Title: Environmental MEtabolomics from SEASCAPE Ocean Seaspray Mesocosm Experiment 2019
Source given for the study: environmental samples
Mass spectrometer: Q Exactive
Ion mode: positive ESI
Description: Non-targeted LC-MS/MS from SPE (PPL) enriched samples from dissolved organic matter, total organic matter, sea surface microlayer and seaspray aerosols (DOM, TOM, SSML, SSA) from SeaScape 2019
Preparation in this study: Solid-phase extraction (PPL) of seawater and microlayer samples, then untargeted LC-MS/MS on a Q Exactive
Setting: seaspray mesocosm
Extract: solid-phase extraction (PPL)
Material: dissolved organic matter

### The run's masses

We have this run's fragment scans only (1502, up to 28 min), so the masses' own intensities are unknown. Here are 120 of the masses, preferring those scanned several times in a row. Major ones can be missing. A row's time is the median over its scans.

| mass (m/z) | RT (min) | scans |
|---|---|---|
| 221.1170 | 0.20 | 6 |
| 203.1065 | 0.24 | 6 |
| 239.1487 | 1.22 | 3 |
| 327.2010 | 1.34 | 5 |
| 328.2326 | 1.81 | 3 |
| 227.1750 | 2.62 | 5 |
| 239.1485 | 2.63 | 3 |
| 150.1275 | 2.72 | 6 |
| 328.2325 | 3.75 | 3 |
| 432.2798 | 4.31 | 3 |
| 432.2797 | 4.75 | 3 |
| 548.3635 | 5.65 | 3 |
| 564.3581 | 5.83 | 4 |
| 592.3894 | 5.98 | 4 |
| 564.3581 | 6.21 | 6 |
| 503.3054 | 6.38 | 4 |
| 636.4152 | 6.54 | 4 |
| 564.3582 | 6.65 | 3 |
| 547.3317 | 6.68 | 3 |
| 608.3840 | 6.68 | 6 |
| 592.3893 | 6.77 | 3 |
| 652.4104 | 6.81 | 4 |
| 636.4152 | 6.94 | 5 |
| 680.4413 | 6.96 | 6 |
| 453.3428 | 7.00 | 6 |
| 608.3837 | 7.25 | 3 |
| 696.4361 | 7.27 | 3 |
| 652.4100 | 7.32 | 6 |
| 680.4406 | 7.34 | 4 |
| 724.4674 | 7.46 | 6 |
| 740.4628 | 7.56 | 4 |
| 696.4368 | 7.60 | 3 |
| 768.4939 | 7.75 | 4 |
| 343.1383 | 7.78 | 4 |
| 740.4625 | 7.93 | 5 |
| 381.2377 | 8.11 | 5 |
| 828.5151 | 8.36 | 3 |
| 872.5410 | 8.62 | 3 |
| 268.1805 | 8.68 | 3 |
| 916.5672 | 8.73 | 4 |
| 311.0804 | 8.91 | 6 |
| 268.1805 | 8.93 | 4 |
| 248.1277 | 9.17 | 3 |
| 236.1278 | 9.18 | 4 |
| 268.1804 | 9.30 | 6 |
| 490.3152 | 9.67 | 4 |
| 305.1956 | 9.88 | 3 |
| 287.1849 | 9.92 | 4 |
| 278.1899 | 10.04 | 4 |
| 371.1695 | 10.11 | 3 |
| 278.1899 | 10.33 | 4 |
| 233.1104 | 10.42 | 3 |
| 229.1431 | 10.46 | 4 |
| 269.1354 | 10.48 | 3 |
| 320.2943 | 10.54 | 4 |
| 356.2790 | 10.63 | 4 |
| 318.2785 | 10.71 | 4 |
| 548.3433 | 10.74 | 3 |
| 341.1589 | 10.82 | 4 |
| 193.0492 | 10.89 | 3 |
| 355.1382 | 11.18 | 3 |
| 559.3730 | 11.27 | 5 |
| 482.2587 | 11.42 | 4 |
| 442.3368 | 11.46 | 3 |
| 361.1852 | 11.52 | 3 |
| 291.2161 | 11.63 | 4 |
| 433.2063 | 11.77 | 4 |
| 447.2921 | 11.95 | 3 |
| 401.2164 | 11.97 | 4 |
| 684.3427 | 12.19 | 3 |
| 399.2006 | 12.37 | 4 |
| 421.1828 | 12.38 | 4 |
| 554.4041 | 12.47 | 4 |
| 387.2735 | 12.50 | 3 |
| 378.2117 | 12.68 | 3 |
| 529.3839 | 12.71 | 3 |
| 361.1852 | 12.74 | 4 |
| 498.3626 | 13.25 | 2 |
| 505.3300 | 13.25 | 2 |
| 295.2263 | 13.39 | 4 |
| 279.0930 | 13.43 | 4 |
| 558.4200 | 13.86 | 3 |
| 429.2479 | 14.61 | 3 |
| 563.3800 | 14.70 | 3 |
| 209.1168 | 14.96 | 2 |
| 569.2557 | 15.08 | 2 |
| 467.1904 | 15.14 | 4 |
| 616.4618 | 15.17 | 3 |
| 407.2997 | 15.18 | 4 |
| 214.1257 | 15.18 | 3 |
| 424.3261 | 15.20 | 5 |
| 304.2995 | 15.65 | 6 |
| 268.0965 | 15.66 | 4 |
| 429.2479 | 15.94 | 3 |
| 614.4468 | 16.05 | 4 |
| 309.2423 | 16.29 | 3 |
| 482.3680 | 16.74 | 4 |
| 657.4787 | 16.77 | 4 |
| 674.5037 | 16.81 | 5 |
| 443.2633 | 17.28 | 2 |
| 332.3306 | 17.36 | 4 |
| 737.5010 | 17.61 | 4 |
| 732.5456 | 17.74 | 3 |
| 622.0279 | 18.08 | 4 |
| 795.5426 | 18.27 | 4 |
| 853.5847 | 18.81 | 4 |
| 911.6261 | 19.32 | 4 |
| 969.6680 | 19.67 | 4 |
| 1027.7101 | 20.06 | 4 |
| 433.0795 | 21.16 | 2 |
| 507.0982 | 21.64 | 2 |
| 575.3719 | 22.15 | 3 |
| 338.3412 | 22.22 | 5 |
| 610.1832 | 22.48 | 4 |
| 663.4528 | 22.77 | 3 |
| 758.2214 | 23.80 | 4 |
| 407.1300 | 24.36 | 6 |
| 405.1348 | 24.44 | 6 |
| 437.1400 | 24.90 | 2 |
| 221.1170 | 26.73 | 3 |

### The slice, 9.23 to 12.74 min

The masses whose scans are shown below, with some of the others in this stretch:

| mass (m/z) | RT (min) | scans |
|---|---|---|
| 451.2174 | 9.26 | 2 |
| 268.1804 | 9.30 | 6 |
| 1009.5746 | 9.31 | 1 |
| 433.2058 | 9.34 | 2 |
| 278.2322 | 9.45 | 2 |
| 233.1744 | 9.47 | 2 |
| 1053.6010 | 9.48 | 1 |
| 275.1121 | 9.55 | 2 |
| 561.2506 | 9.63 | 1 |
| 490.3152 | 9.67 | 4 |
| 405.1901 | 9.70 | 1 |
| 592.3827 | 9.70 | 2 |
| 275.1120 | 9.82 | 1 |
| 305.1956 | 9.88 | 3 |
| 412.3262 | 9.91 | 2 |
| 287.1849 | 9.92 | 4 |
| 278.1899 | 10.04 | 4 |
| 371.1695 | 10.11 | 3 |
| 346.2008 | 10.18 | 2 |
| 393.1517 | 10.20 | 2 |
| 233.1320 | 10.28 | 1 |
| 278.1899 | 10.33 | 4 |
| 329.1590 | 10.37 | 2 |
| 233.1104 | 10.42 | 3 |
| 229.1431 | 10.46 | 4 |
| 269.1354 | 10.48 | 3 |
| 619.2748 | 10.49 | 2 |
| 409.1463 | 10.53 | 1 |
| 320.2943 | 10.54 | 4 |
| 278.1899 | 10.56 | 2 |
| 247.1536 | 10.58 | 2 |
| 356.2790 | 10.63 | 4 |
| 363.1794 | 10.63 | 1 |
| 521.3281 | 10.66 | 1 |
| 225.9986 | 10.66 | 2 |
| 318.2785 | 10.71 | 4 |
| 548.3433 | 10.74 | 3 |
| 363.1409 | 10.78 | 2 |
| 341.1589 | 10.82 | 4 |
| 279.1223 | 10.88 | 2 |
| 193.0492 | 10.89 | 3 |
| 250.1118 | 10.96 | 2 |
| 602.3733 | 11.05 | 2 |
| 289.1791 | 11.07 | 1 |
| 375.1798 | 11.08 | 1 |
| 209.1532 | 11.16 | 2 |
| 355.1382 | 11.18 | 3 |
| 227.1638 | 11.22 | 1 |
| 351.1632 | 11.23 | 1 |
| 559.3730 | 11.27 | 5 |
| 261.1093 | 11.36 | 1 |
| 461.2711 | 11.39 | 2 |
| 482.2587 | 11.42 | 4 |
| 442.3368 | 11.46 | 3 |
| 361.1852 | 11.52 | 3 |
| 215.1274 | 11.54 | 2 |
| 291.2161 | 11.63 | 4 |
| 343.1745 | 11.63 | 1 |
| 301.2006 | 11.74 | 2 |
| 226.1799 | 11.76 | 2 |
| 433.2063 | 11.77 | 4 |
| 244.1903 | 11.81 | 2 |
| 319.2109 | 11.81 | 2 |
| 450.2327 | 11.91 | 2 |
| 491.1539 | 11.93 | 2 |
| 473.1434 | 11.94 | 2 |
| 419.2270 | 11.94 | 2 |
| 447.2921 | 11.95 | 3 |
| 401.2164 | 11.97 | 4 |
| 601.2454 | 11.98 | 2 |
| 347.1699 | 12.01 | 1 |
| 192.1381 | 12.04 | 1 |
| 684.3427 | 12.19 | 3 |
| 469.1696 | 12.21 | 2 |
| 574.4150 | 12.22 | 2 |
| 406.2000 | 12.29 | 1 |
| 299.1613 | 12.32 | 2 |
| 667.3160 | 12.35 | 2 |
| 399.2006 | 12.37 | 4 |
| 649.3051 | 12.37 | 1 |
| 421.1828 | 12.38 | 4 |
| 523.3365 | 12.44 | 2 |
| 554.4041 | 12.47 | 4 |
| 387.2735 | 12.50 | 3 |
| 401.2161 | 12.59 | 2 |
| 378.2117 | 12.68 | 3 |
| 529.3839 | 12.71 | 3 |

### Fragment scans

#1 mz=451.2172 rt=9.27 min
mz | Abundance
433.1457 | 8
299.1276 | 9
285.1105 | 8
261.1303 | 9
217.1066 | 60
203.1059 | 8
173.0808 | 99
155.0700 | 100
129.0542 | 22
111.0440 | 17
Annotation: Best ion formula, uncertain: C20H35O11+.
Peaks:
217.1066: C10H17O5+
203.1059: C13H15O2+
173.0808: C8H13O4+
155.0700: C8H11O3+
129.0542: C6H9O3+
111.0440: C6H7O2+

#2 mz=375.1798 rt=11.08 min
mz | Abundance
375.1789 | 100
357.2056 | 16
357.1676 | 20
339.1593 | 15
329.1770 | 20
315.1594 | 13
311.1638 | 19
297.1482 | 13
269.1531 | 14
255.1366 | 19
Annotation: Likely formula C21H26O6 ([M+H]+, ion C21H27O6+).
Peaks:
375.1789: C21H27O6+ (precursor)
339.1593: C21H23O4+ loss of 2 H2O
315.1594: C19H23O4+ loss of C2H4O2
311.1638: C20H23O3+ loss of CH2O2 + H2O
297.1482: C19H21O3+ loss of C2H6O3
269.1531: C18H21O2+
255.1366: C17H19O2+

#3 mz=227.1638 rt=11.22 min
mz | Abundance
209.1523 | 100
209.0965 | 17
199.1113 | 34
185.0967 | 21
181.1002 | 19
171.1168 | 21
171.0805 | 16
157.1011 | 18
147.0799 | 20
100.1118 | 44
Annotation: Composition C13H23O3+; not identified further.

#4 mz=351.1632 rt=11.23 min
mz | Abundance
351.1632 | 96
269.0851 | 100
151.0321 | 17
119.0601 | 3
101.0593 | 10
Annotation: Best ion formula, uncertain: C20H23N4S+.
Peaks:
351.1632: C20H23N4S+ (precursor)
269.0851: C14H13N4S+ loss of C6H10
151.0321: C7H7N2S+

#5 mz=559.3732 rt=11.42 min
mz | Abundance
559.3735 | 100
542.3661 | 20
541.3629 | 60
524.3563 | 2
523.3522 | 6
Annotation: Best ion formula, uncertain: C32H51N2O6+.
Ranked candidates for C32H50N2O6 [M+H]+:
12% CC1CC(C)CC(C)C(O)C(C#N)=CC=CCC(C2CCCC2C(=O)N2CCOCC2)OC(=O)CC(O)C(C)C1
4% CC1(C)CC(C(CC(=O)O)NC(=O)CON=C2C=C3CCC4C(CCC5(C)C4CCC5(C)O)C3(C)CC2)CCO1
84% other
Peaks:
559.3735: C32H51N2O6+ (precursor)
541.3629: C32H49N2O5+ loss of H2O
523.3522: C32H47N2O4+ loss of 2 H2O

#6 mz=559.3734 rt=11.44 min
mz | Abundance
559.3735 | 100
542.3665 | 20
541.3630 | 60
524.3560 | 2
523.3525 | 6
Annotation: Best ion formula, uncertain: C32H51N2O6+.
Ranked candidates for C32H50N2O6 [M+H]+:
12% CC1CC(C)CC(C)C(O)C(C#N)=CC=CCC(C2CCCC2C(=O)N2CCOCC2)OC(=O)CC(O)C(C)C1
4% CC1(C)CC(C(CC(=O)O)NC(=O)CON=C2C=C3CCC4C(CCC5(C)C4CCC5(C)O)C3(C)CC2)CCO1
84% other
Peaks:
559.3735: C32H51N2O6+ (precursor)
541.3630: C32H49N2O5+ loss of H2O
523.3525: C32H47N2O4+ loss of 2 H2O

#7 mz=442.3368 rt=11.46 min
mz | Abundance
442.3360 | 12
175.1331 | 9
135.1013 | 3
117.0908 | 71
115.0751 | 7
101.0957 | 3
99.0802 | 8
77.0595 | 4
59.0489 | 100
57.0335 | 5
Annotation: Likely PPG (7), CC(O)COC(C)COC(C)COC(C)COC(C)COC(C)COC(C)CO (C21H44O8, [M+NH4]+). Likely class: Organooxygen compounds.
Ranked candidates for C21H44O8 [M+NH4]+:
85% PPG (7), CC(O)COC(C)COC(C)COC(C)COC(C)COC(C)COC(C)CO
3% CC(O)COCC(C)OCC(C)OCC(C)OCC(C)OCC(C)OCC(C)O
12% other
Peaks:
442.3360: C21H48NO8+ (precursor)
175.1331: C9H19O3+
117.0908: C6H13O2+
115.0751: C6H11O2+
99.0802: C6H11O+
59.0489: C3H7O+
57.0335: C3H5O+

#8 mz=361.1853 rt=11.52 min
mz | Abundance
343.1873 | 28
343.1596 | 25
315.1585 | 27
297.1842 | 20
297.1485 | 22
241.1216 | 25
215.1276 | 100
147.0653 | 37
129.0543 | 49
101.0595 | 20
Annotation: Best ion formula, uncertain: C17H29O8+.
Ranked candidates for C17H28O8 [M+H]+:
5% 6-[2-(5-carboxypentanoyloxy)pentoxy]-6-oxohexanoic acid, CCCC(COC(=O)CCCCC(=O)O)OC(=O)CCCCC(=O)O
4% CC(C)(COC(=O)CCCCC(=O)O)COC(=O)CCCCC(=O)O
4% C=CC(=O)OCC(O)COCCCCCOCC(O)COC(=O)C=C
87% other
Peaks:
241.1216: C16H17O2+
215.1276: C11H19O4+
147.0653: C6H11O4+
129.0543: C6H9O3+
101.0595: C5H9O2+

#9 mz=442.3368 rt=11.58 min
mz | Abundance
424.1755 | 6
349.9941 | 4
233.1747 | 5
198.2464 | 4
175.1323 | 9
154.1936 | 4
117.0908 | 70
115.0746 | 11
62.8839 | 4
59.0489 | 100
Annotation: Likely PPG (7), CC(O)COC(C)COC(C)COC(C)COC(C)COC(C)COC(C)CO (C21H44O8, [M+NH4]+).
Ranked candidates for C21H44O8 [M+NH4]+:
85% PPG (7), CC(O)COC(C)COC(C)COC(C)COC(C)COC(C)COC(C)CO
3% CC(O)COCC(C)OCC(C)OCC(C)OCC(C)OCC(C)OCC(C)O
12% other
Peaks:
233.1747: C12H25O4+
175.1323: C9H19O3+
117.0908: C6H13O2+
115.0746: C6H11O2+
59.0489: C3H7O+

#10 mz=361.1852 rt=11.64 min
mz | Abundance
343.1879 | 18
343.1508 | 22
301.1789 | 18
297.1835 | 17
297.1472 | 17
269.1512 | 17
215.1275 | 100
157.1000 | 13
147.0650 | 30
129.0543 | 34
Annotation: Best ion formula, uncertain: C17H29O8+.

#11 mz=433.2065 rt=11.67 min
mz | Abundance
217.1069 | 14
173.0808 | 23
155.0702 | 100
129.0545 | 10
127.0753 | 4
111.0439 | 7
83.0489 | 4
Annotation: [M+H]+ of C20H32O10; a weak lead is 1,4,7,14,17,20-hexaoxacyclohexacosane-8,13,21,26-tetrone, O=C1CCCCC(=O)OCCOCCOC(=O)CCCCC(=O)OCCOCCO1 or something close to it.
Ranked candidates for C20H32O10 [M+H]+:
45% 1,4,7,14,17,20-hexaoxacyclohexacosane-8,13,21,26-tetrone, O=C1CCCCC(=O)OCCOCCOC(=O)CCCCC(=O)OCCOCCO1
55% other
Peaks:
217.1069: C10H17O5+
173.0808: C8H13O4+
155.0702: C8H11O3+
129.0545: C6H9O3+
127.0753: C7H11O2+
111.0439: C6H7O2+

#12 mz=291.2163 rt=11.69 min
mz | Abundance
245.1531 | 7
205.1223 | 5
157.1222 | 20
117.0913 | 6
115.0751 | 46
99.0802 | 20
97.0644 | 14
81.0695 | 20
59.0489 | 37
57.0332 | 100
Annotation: [M+H]+ of C15H30O5; a weak lead is C=CCOCC(C)OCC(C)OCC(C)OCC(C)O or something close to it.
Ranked candidates for C15H30O5 [M+H]+:
40% C=CCOCC(C)OCC(C)OCC(C)OCC(C)O
18% 2-[2-[2-(2-prop-2-enoxypropoxy)propoxy]propoxy]propan-1-ol, C=CCOC(C)COC(C)COC(C)COC(C)CO
42% other
Peaks:
157.1222: C9H17O2+
117.0913: C6H13O2+
115.0751: C6H11O2+
99.0802: C6H11O+
97.0644: C6H9O+
81.0695: C6H9+
59.0489: C3H7O+
57.0332: C3H5O+

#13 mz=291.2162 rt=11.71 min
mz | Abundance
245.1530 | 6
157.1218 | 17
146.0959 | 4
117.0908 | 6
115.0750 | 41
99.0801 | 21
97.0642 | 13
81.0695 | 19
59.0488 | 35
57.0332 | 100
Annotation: [M+H]+ of C15H30O5; a weak lead is C=CCOCC(C)OCC(C)OCC(C)OCC(C)O or something close to it.
Ranked candidates for C15H30O5 [M+H]+:
40% C=CCOCC(C)OCC(C)OCC(C)OCC(C)O
18% 2-[2-[2-(2-prop-2-enoxypropoxy)propoxy]propoxy]propan-1-ol, C=CCOC(C)COC(C)COC(C)COC(C)CO
42% other
Peaks:
157.1218: C9H17O2+
117.0908: C6H13O2+
115.0750: C6H11O2+
99.0801: C6H11O+
97.0642: C6H9O+
81.0695: C6H9+
59.0488: C3H7O+
57.0332: C3H5O+

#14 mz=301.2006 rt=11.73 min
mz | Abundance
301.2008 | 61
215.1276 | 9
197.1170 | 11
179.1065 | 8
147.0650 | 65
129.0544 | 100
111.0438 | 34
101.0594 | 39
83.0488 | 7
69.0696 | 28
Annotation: Composition C16H29O5+; not identified further.
Peaks:
301.2008: C16H29O5+ (precursor)
215.1276: C11H19O4+ loss of C5H10O
197.1170: C11H17O3+
147.0650: C6H11O4+
129.0544: C6H9O3+
111.0438: C6H7O2+
101.0594: C5H9O2+
83.0488: C5H7O+
69.0696: C5H9+

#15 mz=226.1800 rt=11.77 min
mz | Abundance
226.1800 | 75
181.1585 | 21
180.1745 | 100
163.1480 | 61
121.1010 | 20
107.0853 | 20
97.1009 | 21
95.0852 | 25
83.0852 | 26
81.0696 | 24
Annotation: Level 3: related to the [M+H-H2O]+ ion of Brassylic acid, O=C(O)CCCCCCCCCCCC(=O)O, with +HN -O (-0.9840 Da). 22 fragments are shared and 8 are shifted. That gives C13H24NO2+. The scaffold is a hypothesis.
Peaks:
226.1800: C13H24NO2+ (precursor)
181.1585: C12H21O+ loss of CH3NO
180.1745: C12H22N+ loss of CH2O2
163.1480: C12H19+ loss of CH5NO2
121.1010: C9H13+
107.0853: C8H11+
97.1009: C7H13+
95.0852: C7H11+
83.0852: C6H11+
81.0696: C6H9+

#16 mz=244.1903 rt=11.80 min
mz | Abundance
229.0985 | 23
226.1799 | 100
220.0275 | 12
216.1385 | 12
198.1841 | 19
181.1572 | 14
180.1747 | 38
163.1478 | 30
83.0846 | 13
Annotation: Likely formula C13H25NO3 ([M+H]+, ion C13H26NO3+).
Ranked candidates for C13H25NO3 [M+H]+:
8% 13-amino-13-oxotridecanoic acid, NC(=O)CCCCCCCCCCCC(=O)O (in silico)
5% N-Undecanoylglycine, CCCCCCCCCCC(=O)NCC(=O)O
4% NCCCC(=O)CCCCCCCCC(=O)O (in silico)
83% other
Peaks:
226.1799: C13H24NO2+ loss of H2O
198.1841: C12H24NO+ loss of CH2O2
180.1747: C12H22N+ loss of CH2O2 + H2O
163.1478: C12H19+
83.0846: C6H11+

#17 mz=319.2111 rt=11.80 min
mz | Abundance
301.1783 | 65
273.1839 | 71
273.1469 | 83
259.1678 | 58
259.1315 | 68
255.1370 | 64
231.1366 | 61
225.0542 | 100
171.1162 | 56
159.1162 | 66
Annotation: Composition C16H31O6+; not identified further. Another ion of the same compound would help confirm this.

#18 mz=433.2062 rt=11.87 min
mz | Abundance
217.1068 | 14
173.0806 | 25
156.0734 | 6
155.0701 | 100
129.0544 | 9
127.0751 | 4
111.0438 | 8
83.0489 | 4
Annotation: Composition C20H33O10+; not identified further. Likely class: Carboxylic acids and derivatives.
Peaks:
217.1068: C10H17O5+
173.0806: C8H13O4+
155.0701: C8H11O3+
129.0544: C6H9O3+
127.0751: C7H11O2+
111.0438: C6H7O2+

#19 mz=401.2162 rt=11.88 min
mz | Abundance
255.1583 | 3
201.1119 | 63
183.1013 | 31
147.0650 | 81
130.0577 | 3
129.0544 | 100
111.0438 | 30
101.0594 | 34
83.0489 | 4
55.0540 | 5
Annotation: Composition C20H33O8+; not identified further.
Peaks:
201.1119: C10H17O4+
183.1013: C10H15O3+
147.0650: C6H11O4+
129.0544: C6H9O3+
111.0438: C6H7O2+
101.0594: C5H9O2+
55.0540: C4H7+

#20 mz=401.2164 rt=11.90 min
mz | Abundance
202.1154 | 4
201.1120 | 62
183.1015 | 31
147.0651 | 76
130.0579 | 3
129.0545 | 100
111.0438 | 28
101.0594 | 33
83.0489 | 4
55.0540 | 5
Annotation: Composition C20H33O8+; not identified further.
Peaks:
201.1120: C10H17O4+
183.1015: C10H15O3+
147.0651: C6H11O4+
129.0545: C6H9O3+
111.0438: C6H7O2+
101.0594: C5H9O2+
55.0540: C4H7+

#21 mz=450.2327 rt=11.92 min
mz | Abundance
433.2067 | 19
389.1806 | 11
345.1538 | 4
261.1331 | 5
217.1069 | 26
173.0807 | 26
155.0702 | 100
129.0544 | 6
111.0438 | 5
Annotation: Likely 1,4,7,14,17,20-hexaoxacyclohexacosane-8,13,21,26-tetrone, O=C1CCCCC(=O)OCCOCCOC(=O)CCCCC(=O)OCCOCCO1 (C20H32O10, [M+NH4]+).
Ranked candidates for C20H32O10 [M+NH4]+:
72% 1,4,7,14,17,20-hexaoxacyclohexacosane-8,13,21,26-tetrone, O=C1CCCCC(=O)OCCOCCOC(=O)CCCCC(=O)OCCOCCO1
28% other
Peaks:
433.2067: C20H33O10+ loss of NH3
389.1806: C18H29O9+ loss of C2H7NO
261.1331: C12H21O6+
217.1069: C10H17O5+
173.0807: C8H13O4+
155.0702: C8H11O3+
129.0544: C6H9O3+
111.0438: C6H7O2+

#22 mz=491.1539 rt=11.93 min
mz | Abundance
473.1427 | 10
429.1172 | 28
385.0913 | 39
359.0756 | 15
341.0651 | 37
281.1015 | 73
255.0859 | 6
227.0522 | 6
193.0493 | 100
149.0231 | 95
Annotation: Composition C24H27O11+; not identified further. Likely class: Carboxylic acids and derivatives.
Peaks:
473.1427: C24H25O10+ loss of H2O
429.1172: C22H21O9+ loss of C2H6O2
385.0913: C20H17O8+
359.0756: C18H15O8+
341.0651: C18H13O7+
281.1015: C14H17O6+
255.0859: C12H15O6+
193.0493: C10H9O4+
149.0231: C8H5O3+

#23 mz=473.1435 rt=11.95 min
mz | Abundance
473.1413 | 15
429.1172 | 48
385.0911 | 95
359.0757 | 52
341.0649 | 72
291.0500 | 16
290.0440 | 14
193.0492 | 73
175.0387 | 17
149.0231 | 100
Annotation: [M+H]+ of C24H24O10; a weak lead is O=C1OCCOCCOC(=O)c2cccc(c2)C(=O)OCCOCCOC(=O)c2cccc1c2 or something close to it.
Peaks:
473.1413: C24H25O10+ (precursor)
429.1172: C22H21O9+ loss of C2H4O
385.0911: C20H17O8+ loss of C4H8O2
359.0757: C18H15O8+
341.0649: C18H13O7+
291.0500: C14H11O7+
193.0492: C10H9O4+
175.0387: C10H7O3+
149.0231: C8H5O3+

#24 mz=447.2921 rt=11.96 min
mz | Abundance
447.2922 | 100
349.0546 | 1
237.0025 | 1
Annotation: Composition C21H44NaO8+; not identified further. Another ion of the same compound would help confirm this.

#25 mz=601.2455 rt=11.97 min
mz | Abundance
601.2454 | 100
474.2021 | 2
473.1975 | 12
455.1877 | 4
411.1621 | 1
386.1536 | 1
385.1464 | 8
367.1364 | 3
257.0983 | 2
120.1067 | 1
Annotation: Likely formula C26H42O14 ([M+Na]+, ion C26H42NaO14+).
Ranked candidates for C26H42O14 [M+Na]+:
15% O=C(O)CCCCC(=O)OCCOCCOC(=O)CCCCC(=O)OCCOCCOC(=O)CCCCC(=O)O (in silico)
85% other
Peaks:
601.2454: C26H42NaO14+ (precursor)
473.1975: C20H34NaO11+
455.1877: C20H32NaO10+
411.1621: C18H28NaO9+
385.1464: C16H26NaO9+
367.1364: C16H24NaO8+
257.0983: C10H18NaO6+

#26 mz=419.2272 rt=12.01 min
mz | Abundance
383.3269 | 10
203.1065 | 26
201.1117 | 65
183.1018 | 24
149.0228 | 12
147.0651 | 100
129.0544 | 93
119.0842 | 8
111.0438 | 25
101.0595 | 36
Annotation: Tentatively (AA-BD)2 linear, O=C(O)CCCCC(=O)OCCCCOC(=O)CCCCC(=O)OCCCCO (C20H34O9, [M+H]+).
Ranked candidates for C20H34O9 [M+H]+:
58% (AA-BD)2 linear, O=C(O)CCCCC(=O)OCCCCOC(=O)CCCCC(=O)OCCCCO
42% other
Peaks:
203.1065: C13H15O2+
201.1117: C10H17O4+
183.1018: C10H15O3+
149.0228: C8H5O3+
147.0651: C6H11O4+
129.0544: C6H9O3+
111.0438: C6H7O2+
101.0595: C5H9O2+

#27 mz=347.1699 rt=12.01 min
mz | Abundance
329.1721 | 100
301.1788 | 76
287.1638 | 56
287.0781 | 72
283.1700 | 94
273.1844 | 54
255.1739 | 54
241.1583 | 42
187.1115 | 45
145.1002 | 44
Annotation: Unassigned.

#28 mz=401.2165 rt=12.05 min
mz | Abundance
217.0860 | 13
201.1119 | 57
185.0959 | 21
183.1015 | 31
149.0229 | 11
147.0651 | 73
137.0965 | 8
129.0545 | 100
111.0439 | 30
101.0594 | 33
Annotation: Comes out with scan 26, and together they fit one molecule, C20H34O9, as [M+H]+ there and [M+H-H2O]+ here. The ion is then C20H33O8+.
Peaks:
217.0860: C13H13O3+
201.1119: C10H17O4+
185.0959: C13H13O+
183.1015: C10H15O3+
149.0229: C8H5O3+
147.0651: C6H11O4+
137.0965: C9H13O+
129.0545: C6H9O3+
111.0439: C6H7O2+
101.0594: C5H9O2+

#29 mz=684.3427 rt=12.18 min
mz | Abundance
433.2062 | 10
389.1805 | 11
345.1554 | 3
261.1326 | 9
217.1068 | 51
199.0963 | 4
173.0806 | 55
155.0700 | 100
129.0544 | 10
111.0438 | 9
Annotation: Composition C30H54NO16+; not identified further. Likely class: Carboxylic acids and derivatives.
Peaks:
433.2062: C20H33O10+
389.1805: C18H29O9+
261.1326: C12H21O6+
217.1068: C10H17O5+
199.0963: C10H15O4+
173.0806: C8H13O4+
155.0700: C8H11O3+
129.0544: C6H9O3+
111.0438: C6H7O2+

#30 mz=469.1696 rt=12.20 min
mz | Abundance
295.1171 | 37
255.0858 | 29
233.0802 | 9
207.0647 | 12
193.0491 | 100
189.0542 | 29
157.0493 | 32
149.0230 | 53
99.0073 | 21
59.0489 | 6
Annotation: Composition C22H29O11+; not identified further.
Peaks:
295.1171: C15H19O6+
255.0858: C12H15O6+
233.0802: C13H13O4+
207.0647: C11H11O4+
193.0491: C10H9O4+
189.0542: C11H9O3+
157.0493: C7H9O4+
149.0230: C8H5O3+
99.0073: C4H3O3+
59.0489: C3H7O+

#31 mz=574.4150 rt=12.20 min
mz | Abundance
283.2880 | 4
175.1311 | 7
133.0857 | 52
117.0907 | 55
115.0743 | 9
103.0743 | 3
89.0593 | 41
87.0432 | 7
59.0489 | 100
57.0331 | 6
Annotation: Likely formula C27H56O11 ([M+NH4]+, ion C27H60NO11+). Likely class: Organooxygen compounds.
Ranked candidates for C27H56O11 [M+NH4]+:
11% CC(CO)OCC(C)OCC(C)OCC(C)OCC(C)OCC(C)OCC(C)OCCOCCOCCO (in silico)
6% CC(O)COC(C)COC(C)COC(C)COC(C)COC(C)COC(C)COC(C)COC(CO)CO (in silico)
83% other
Peaks:
133.0857: C6H13O3+
117.0907: C6H13O2+
115.0743: C6H11O2+
89.0593: C4H9O2+
87.0432: C4H7O2+
59.0489: C3H7O+
57.0331: C3H5O+

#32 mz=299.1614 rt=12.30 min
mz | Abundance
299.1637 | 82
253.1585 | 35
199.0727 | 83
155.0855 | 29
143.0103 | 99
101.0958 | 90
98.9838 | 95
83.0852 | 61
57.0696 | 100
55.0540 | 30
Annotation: Tentative: Bis(2-butoxyethyl) hydrogen phosphate (C12H27O6P, [M+H]+), CCCCOCCOP(=O)(O)OCCOCCCC, or a close isomer.
Peaks:
299.1637: C12H28O6P+ (precursor)
199.0727: C6H16O5P+
143.0103: C2H8O5P+
101.0958: C6H13O+
98.9838: H4O4P+
83.0852: C6H11+
57.0696: C4H9+
55.0540: C4H7+

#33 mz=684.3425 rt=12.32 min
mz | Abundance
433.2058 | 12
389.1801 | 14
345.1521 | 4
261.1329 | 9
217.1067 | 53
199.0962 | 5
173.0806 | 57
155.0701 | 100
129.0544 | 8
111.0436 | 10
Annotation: Likely formula C30H50O16 ([M+NH4]+, ion C30H54NO16+).
Peaks:
433.2058: C20H33O10+
389.1801: C18H29O9+
261.1329: C12H21O6+
217.1067: C10H17O5+
199.0962: C10H15O4+
173.0806: C8H13O4+
155.0701: C8H11O3+
129.0544: C6H9O3+
111.0436: C6H7O2+

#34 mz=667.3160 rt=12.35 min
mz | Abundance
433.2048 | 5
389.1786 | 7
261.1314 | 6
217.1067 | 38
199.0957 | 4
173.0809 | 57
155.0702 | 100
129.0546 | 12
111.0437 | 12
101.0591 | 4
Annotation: Likely formula C30H50O16 ([M+H]+, ion C30H51O16+). Likely class: Carboxylic acids and derivatives.
Peaks:
433.2048: C20H33O10+
217.1067: C10H17O5+
173.0809: C8H13O4+
155.0702: C8H11O3+
129.0546: C6H9O3+
111.0437: C6H7O2+
101.0591: C5H9O2+

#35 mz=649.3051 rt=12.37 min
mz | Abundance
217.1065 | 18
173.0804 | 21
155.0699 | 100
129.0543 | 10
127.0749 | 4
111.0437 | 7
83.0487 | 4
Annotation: Appears at about the same time as scan 34, and the two masses fit one molecule, C30H50O16, as [M+H]+ there and [M+H-H2O]+ here. That would make the ion C30H49O15+.
Ranked candidates for C30H48O15 [M+H]+:
22% O=C1CCCCC(=O)OCCOCCOC(=O)CCCCC(=O)OCCOCCOC(=O)CCCCC(=O)OCCOCCO1 (in silico)
78% other
Peaks:
217.1065: C10H17O5+
173.0804: C8H13O4+
155.0699: C8H11O3+
129.0543: C6H9O3+
127.0749: C7H11O2+
111.0437: C6H7O2+

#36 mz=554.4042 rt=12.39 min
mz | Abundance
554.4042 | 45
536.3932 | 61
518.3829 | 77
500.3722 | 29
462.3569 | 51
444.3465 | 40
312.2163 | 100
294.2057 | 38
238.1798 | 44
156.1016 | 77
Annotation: Composition C31H56NO7+; not identified further.
Peaks:
554.4042: C31H56NO7+ (precursor)
536.3932: C31H54NO6+ loss of H2O
518.3829: C31H52NO5+ loss of 2 H2O
500.3722: C31H50NO4+ loss of 3 H2O
462.3569: C28H48NO4+ loss of C3H8O3
444.3465: C28H46NO3+
312.2163: C17H30NO4+
294.2057: C17H28NO3+
238.1798: C14H24NO2+
156.1016: C8H14NO2+

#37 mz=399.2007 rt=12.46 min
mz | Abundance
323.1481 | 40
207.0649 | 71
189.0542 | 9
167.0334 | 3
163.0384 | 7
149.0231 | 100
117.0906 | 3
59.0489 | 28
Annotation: Likely formula C20H30O8 ([M+H]+, ion C20H31O8+).
Ranked candidates for C20H30O8 [M+H]+:
21% bis[2-(2-hydroxypropoxy)propyl] benzene-1,4-dicarboxylate, CC(O)COC(C)COC(=O)c1ccc(C(=O)OCC(C)OCC(C)O)cc1
8% CC(O)COCC(C)OC(=O)c1ccc(C(=O)OC(C)COCC(C)O)cc1
6% bis[3-(3-hydroxypropoxy)propyl] benzene-1,4-dicarboxylate, O=C(OCCCOCCCO)c1ccc(C(=O)OCCCOCCCO)cc1
5% bis[3-(3-hydroxypropoxy)propyl] benzene-1,3-dicarboxylate, O=C(OCCCOCCCO)c1cccc(C(=O)OCCCOCCCO)c1
60% other
Peaks:
323.1481: C17H23O6+ loss of C3H8O2
207.0649: C11H11O4+
189.0542: C11H9O3+
163.0384: C9H7O3+
149.0231: C8H5O3+
59.0489: C3H7O+

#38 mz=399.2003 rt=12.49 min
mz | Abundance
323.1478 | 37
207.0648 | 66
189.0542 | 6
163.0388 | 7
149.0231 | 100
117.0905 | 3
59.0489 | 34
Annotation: Likely formula C20H30O8 ([M+H]+, ion C20H31O8+).
Ranked candidates for C20H30O8 [M+H]+:
21% bis[2-(2-hydroxypropoxy)propyl] benzene-1,4-dicarboxylate, CC(O)COC(C)COC(=O)c1ccc(C(=O)OCC(C)OCC(C)O)cc1
8% CC(O)COCC(C)OC(=O)c1ccc(C(=O)OC(C)COCC(C)O)cc1
6% bis[3-(3-hydroxypropoxy)propyl] benzene-1,4-dicarboxylate, O=C(OCCCOCCCO)c1ccc(C(=O)OCCCOCCCO)cc1
5% bis[3-(3-hydroxypropoxy)propyl] benzene-1,3-dicarboxylate, O=C(OCCCOCCCO)c1cccc(C(=O)OCCCOCCCO)c1
60% other
Peaks:
323.1478: C17H23O6+ loss of C3H8O2
207.0648: C11H11O4+
189.0542: C11H9O3+
163.0388: C9H7O3+
149.0231: C8H5O3+
59.0489: C3H7O+

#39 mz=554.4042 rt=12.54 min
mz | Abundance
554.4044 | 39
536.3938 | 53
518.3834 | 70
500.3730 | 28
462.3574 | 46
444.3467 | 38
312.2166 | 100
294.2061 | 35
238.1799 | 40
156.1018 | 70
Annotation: Composition C31H56NO7+; not identified further.
Peaks:
554.4044: C31H56NO7+ (precursor)
536.3938: C31H54NO6+ loss of H2O
518.3834: C31H52NO5+ loss of 2 H2O
500.3730: C31H50NO4+ loss of 3 H2O
462.3574: C28H48NO4+ loss of C3H8O3
444.3467: C28H46NO3+
312.2166: C17H30NO4+
294.2061: C17H28NO3+
238.1799: C14H24NO2+
156.1018: C8H14NO2+

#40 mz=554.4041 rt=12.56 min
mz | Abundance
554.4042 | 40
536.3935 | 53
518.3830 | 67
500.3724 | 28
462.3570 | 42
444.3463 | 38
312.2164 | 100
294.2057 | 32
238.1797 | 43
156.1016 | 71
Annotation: Composition C31H56NO7+; not identified further.
Peaks:
554.4042: C31H56NO7+ (precursor)
536.3935: C31H54NO6+ loss of H2O
518.3830: C31H52NO5+ loss of 2 H2O
500.3724: C31H50NO4+ loss of 3 H2O
462.3570: C28H48NO4+ loss of C3H8O3
444.3463: C28H46NO3+
312.2164: C17H30NO4+
294.2057: C17H28NO3+
238.1797: C14H24NO2+
156.1016: C8H14NO2+

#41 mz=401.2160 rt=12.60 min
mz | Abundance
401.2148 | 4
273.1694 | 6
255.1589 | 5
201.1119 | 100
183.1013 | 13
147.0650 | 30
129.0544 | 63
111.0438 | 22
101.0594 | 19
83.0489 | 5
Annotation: Composition C20H33O8+; not identified further. Likely class: Carboxylic acids and derivatives.
Peaks:
401.2148: C20H33O8+ (precursor)
273.1694: C14H25O5+
255.1589: C14H23O4+
201.1119: C10H17O4+
183.1013: C10H15O3+
147.0650: C6H11O4+
129.0544: C6H9O3+
111.0438: C6H7O2+
101.0594: C5H9O2+
83.0489: C5H7O+

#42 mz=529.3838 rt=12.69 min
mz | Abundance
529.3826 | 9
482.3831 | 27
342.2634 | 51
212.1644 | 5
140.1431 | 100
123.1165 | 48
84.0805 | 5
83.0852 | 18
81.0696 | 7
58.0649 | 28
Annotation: Likely formula C28H52N2O7 ([M+H]+, ion C28H53N2O7+).
Peaks:
529.3826: C28H53N2O7+ (precursor)
342.2634: C19H36NO4+
212.1644: C12H22NO2+
140.1431: C9H18N+
123.1165: C9H15+
84.0805: C5H10N+
83.0852: C6H11+
81.0696: C6H9+
58.0649: C3H8N+

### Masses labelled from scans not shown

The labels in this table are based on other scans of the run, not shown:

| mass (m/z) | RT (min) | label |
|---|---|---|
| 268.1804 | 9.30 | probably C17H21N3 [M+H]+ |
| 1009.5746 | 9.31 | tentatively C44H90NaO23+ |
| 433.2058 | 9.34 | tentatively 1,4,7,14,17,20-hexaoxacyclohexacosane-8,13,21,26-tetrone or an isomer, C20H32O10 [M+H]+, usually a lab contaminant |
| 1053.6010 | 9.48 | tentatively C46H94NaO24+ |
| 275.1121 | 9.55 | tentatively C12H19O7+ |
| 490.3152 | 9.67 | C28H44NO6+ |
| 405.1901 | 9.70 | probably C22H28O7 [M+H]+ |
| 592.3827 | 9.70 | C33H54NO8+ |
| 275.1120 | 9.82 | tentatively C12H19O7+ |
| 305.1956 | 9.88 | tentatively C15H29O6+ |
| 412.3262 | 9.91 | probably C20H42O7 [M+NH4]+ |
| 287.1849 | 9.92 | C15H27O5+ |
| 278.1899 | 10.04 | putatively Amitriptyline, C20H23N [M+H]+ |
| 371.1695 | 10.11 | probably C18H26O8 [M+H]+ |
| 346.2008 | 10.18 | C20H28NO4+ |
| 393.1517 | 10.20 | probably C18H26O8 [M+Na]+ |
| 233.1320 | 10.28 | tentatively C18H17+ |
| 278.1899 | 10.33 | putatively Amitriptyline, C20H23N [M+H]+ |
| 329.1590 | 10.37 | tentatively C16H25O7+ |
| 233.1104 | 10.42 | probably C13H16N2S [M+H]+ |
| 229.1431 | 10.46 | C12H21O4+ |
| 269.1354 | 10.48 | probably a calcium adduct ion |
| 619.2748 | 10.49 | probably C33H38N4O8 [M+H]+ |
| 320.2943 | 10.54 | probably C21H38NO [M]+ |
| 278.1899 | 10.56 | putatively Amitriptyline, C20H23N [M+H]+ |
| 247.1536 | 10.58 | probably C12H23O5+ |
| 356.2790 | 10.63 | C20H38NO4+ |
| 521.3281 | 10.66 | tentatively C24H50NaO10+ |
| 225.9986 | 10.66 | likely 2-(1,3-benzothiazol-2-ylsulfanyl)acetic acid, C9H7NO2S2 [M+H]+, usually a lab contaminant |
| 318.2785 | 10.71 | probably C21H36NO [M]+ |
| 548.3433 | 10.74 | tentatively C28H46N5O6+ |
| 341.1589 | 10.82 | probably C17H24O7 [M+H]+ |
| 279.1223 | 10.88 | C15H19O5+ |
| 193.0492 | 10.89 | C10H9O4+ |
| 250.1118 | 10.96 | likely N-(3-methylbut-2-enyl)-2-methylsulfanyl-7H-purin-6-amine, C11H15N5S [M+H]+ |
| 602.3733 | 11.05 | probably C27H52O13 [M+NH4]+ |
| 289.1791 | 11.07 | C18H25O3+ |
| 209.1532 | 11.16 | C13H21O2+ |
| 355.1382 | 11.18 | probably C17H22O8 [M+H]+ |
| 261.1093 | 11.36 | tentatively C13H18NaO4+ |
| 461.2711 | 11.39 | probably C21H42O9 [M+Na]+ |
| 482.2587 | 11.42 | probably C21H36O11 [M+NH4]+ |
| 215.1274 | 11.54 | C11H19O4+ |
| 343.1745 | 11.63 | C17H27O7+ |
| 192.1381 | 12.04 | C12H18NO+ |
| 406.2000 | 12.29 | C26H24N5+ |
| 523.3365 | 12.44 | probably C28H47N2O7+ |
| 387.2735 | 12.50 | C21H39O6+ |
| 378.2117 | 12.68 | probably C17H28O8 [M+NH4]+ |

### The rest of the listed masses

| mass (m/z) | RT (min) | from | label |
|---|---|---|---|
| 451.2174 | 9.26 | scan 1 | tentatively C20H35O11+ |
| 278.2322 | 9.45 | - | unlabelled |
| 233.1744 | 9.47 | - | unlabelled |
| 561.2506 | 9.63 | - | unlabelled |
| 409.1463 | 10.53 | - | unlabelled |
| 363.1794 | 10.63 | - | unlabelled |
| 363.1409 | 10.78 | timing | probably [M+Na]+ of the molecule that gives 341.1589 (C17H24O7) |
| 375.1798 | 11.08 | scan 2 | probably C21H26O6 [M+H]+ |
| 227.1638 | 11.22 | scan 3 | probably C13H23O3+ |
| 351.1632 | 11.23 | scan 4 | tentatively C20H23N4S+ |
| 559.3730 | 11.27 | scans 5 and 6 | tentatively C32H51N2O6+ |
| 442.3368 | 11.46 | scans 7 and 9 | likely PPG (7), C21H44O8 [M+NH4]+, usually a lab contaminant |
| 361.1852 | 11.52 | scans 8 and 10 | tentatively C17H29O8+ |
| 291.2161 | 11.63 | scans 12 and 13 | tentatively C=CCOCC(C)OCC(C)OCC(C)OCC(C)O or an isomer, C15H30O5 [M+H]+, usually a lab contaminant |
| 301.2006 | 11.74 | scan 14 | C16H29O5+ |
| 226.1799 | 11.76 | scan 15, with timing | probably [M+H-H2O]+ of the molecule that gives 244.1903 (C13H25NO3) |
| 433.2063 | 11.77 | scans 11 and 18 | tentatively 1,4,7,14,17,20-hexaoxacyclohexacosane-8,13,21,26-tetrone or an isomer, C20H32O10 [M+H]+, usually a lab contaminant |
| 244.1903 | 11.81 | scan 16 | probably C13H25NO3 [M+H]+ |
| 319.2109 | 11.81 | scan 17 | probably C16H31O6+ |
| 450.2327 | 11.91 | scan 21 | likely 1,4,7,14,17,20-hexaoxacyclohexacosane-8,13,21,26-tetrone, C20H32O10 [M+NH4]+, usually a lab contaminant |
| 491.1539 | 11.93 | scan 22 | C24H27O11+ |
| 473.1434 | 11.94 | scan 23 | tentatively O=C1OCCOCCOC(=O)c2cccc(c2)C(=O)OCCOCCOC(=O)c2cccc1c2 or an isomer, C24H24O10 [M+H]+, usually a lab contaminant |
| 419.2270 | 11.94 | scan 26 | tentatively (AA-BD)2 linear, C20H34O9 [M+H]+, usually a lab contaminant |
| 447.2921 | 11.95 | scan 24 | probably C21H44NaO8+ |
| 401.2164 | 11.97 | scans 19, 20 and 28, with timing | probably [M+H-H2O]+ of the molecule that gives 419.2270 (tentatively (AA-BD)2 linear), usually a lab contaminant |
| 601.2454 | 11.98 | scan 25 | probably C26H42O14 [M+Na]+ |
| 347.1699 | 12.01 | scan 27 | unlabelled |
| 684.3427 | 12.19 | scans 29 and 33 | probably C30H50O16 [M+NH4]+ |
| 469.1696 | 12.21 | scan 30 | C22H29O11+ |
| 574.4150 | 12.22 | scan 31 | probably C27H56O11 [M+NH4]+ |
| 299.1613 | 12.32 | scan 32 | tentatively Bis(2-butoxyethyl) hydrogen phosphate or an isomer, C12H27O6P [M+H]+, usually a lab contaminant |
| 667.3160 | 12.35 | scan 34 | probably C30H50O16 [M+H]+ |
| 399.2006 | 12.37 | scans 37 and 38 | probably C20H30O8 [M+H]+ |
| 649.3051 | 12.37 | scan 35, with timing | probably [M+H-H2O]+ of the molecule that gives 667.3160 (C30H50O16) |
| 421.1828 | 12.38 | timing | probably [M+Na]+ of the molecule that gives 399.2006 (C20H30O8) |
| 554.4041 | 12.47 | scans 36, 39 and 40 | C31H56NO7+ |
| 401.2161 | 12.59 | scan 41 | C20H33O8+ |
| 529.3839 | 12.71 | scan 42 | probably C28H52N2O7 [M+H]+ |

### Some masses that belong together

- At 10.82 min, 2 masses probably come from one molecule, C17H24O7: 341.1589 [M+H]+ and 363.1409 [M+Na]+.
- At 11.81 min, 2 masses probably come from one molecule, C13H25NO3: 244.1903 [M+H]+ and 226.1799 [M+H-H2O]+.
- At 11.94 min, 2 masses probably come from one molecule, tentatively (AA-BD)2 linear (C20H34O9), usually a lab contaminant: 419.2270 [M+H]+ and 401.2164 [M+H-H2O]+.
- At 12.35 min, 2 masses probably come from one molecule, C30H50O16: 667.3160 [M+H]+ and 649.3051 [M+H-H2O]+.
- At 12.37 min, 2 masses probably come from one molecule, C20H30O8: 399.2006 [M+H]+ and 421.1828 [M+Na]+.